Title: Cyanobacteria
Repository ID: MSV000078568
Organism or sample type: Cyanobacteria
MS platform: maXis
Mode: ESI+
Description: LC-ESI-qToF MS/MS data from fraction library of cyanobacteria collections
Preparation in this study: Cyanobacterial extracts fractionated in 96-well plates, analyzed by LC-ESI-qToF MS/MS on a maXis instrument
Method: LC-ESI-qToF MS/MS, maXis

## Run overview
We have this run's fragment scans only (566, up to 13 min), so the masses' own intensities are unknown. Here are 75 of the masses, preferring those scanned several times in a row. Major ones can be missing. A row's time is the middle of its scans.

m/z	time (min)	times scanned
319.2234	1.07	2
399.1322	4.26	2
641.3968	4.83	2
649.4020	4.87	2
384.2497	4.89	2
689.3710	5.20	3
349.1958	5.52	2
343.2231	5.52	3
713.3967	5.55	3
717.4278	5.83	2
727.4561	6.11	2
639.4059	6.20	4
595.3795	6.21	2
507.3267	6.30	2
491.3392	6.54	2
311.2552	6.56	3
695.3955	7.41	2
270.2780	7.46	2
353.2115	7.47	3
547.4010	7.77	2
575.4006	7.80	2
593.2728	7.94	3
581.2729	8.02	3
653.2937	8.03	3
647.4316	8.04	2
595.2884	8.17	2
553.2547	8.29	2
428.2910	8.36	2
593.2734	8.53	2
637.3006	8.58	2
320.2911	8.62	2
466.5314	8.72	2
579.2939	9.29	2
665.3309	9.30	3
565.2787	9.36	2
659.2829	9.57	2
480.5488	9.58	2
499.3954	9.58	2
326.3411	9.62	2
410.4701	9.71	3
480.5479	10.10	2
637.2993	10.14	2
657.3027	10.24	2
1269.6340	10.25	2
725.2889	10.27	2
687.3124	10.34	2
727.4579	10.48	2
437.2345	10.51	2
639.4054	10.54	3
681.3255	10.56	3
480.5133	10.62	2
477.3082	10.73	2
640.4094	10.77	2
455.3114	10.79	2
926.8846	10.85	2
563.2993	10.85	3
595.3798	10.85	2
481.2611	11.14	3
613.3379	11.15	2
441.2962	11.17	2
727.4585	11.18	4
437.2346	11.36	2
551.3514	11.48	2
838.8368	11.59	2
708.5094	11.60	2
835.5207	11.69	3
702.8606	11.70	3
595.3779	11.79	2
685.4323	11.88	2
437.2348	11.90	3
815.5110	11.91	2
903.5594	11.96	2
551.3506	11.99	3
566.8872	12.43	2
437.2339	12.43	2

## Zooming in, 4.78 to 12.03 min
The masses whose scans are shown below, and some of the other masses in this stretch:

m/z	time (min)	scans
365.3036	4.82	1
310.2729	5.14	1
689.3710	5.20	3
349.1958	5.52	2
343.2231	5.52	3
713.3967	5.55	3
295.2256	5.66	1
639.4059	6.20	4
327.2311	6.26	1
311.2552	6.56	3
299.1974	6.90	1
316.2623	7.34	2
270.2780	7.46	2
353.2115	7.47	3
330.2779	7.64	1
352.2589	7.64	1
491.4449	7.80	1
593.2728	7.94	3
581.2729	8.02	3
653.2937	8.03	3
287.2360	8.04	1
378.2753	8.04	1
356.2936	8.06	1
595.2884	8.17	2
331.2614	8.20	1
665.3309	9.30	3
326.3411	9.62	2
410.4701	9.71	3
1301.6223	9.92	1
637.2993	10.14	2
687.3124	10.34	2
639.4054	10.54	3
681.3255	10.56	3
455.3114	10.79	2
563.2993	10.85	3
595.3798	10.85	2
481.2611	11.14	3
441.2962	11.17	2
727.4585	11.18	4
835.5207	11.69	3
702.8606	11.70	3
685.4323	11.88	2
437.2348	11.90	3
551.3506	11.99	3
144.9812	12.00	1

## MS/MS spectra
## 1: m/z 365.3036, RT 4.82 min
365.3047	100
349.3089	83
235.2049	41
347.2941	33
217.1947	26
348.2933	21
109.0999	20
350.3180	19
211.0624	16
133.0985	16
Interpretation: Best ion formula, uncertain: C23H41O3+.

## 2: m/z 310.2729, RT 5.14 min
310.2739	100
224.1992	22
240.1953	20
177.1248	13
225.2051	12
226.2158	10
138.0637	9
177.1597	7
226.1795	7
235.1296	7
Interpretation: Best ion formula, uncertain: C19H36NO2+.

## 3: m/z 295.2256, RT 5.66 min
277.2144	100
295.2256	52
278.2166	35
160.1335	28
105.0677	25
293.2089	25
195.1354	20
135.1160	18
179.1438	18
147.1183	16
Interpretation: Best ion formula, uncertain: C18H31O3+.
Annotated peaks:
m/z 295.2256 C18H31O3+ precursor
m/z 277.2144 C18H29O2+
m/z 179.1438 C12H19O+
m/z 147.1183 C11H15+
m/z 135.1160 C10H15+

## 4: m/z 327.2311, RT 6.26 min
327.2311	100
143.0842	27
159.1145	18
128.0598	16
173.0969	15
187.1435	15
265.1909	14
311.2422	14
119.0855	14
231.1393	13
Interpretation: Ion formula C22H31O2+; adduct and structure open.

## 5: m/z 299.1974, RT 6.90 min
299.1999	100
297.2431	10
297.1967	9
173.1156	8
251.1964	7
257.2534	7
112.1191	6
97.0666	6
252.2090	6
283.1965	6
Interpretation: Best ion formula, uncertain: C18H28NaO2+. This ion alone may not settle the call.

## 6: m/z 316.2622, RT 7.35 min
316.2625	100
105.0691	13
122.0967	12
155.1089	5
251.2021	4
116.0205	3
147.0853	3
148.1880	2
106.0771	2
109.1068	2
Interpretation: Best ion formula, uncertain: C21H34NO+. This scan alone may not settle the call.

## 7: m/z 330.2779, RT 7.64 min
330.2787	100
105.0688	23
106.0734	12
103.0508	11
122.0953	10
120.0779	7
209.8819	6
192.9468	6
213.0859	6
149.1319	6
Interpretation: Best ion formula, uncertain: C22H36NO+.

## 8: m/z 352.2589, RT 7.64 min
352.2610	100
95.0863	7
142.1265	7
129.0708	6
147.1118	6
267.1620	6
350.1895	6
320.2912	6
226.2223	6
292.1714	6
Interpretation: Best ion formula, uncertain: C22H35NNaO+. This ion alone may not settle the call.

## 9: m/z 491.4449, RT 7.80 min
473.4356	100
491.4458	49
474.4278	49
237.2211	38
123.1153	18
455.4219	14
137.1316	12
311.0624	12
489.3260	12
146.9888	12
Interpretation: Best ion formula, uncertain: C32H59O3+.
Annotated peaks:
m/z 491.4458 C32H59O3+ precursor
m/z 473.4356 C32H57O2+
m/z 455.4219 C32H55O+
m/z 237.2211 C16H29O+
m/z 137.1316 C10H17+
m/z 123.1153 C9H15+

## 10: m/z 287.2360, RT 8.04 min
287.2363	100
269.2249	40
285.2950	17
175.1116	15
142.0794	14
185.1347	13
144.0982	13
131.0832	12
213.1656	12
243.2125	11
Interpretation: Best ion formula, uncertain: C20H31O+.

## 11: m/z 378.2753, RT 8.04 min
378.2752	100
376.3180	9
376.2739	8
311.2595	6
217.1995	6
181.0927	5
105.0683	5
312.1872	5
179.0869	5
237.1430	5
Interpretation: Best ion formula, uncertain: C24H37NNaO+. This ion alone may not settle the call.

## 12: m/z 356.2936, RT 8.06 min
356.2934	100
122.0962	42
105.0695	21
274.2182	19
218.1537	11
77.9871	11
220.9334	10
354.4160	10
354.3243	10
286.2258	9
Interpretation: Best ion formula, uncertain: C24H38NO+. This scan alone may not settle the call.

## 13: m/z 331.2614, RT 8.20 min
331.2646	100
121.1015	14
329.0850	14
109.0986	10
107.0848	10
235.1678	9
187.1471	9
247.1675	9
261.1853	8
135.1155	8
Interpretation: Best ion formula, uncertain: C22H35O2+.
Annotated peaks:
m/z 331.2646 C22H35O2+ precursor
m/z 261.1853 C17H25O2+
m/z 247.1675 C16H23O2+
m/z 235.1678 C15H23O2+
m/z 187.1471 C14H19+
m/z 135.1155 C10H15+
m/z 121.1015 C9H13+
m/z 107.0848 C8H11+

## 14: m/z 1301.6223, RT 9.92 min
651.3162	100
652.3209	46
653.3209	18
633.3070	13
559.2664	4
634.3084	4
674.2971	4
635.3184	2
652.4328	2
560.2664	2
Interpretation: Best ion formula, uncertain: C76H85N8O12+. This ion alone may not settle the call. Much of the strong signal is not assigned to this ion.

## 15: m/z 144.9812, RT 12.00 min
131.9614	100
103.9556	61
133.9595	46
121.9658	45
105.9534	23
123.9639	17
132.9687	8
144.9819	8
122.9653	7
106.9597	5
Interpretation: Reads as inorganic or metal-containing ion.

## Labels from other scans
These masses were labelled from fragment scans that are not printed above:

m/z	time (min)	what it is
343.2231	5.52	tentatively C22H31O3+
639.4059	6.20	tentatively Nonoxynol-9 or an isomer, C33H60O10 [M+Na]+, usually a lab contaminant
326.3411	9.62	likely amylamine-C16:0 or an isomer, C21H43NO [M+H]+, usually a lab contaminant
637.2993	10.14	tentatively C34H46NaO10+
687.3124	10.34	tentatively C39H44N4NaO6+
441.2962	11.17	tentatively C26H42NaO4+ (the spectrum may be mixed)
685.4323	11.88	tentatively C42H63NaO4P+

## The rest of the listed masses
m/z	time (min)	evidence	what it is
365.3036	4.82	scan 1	tentatively C23H41O3+
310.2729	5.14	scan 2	tentatively C19H36NO2+
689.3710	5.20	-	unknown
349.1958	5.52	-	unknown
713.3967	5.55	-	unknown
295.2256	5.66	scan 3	tentatively C18H31O3+
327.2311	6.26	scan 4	probably C22H31O2+
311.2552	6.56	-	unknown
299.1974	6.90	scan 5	tentatively C18H28NaO2+
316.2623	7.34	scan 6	tentatively C21H34NO+
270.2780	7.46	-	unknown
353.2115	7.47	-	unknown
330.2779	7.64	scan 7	tentatively C22H36NO+
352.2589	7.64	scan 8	tentatively C22H35NNaO+
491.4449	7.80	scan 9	tentatively C32H59O3+
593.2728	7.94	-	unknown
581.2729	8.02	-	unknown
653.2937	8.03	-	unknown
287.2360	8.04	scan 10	tentatively C20H31O+
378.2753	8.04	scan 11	tentatively C24H37NNaO+
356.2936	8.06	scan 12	tentatively C24H38NO+
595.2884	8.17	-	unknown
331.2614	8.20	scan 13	tentatively C22H35O2+
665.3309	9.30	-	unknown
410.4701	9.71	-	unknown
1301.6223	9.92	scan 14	tentatively C76H85N8O12+ (the spectrum may be mixed)
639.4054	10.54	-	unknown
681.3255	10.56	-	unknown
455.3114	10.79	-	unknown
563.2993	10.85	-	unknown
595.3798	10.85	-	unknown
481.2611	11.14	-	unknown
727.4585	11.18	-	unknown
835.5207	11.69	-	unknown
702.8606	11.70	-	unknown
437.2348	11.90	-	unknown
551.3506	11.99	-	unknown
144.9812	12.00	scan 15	probably an inorganic or metal-containing ion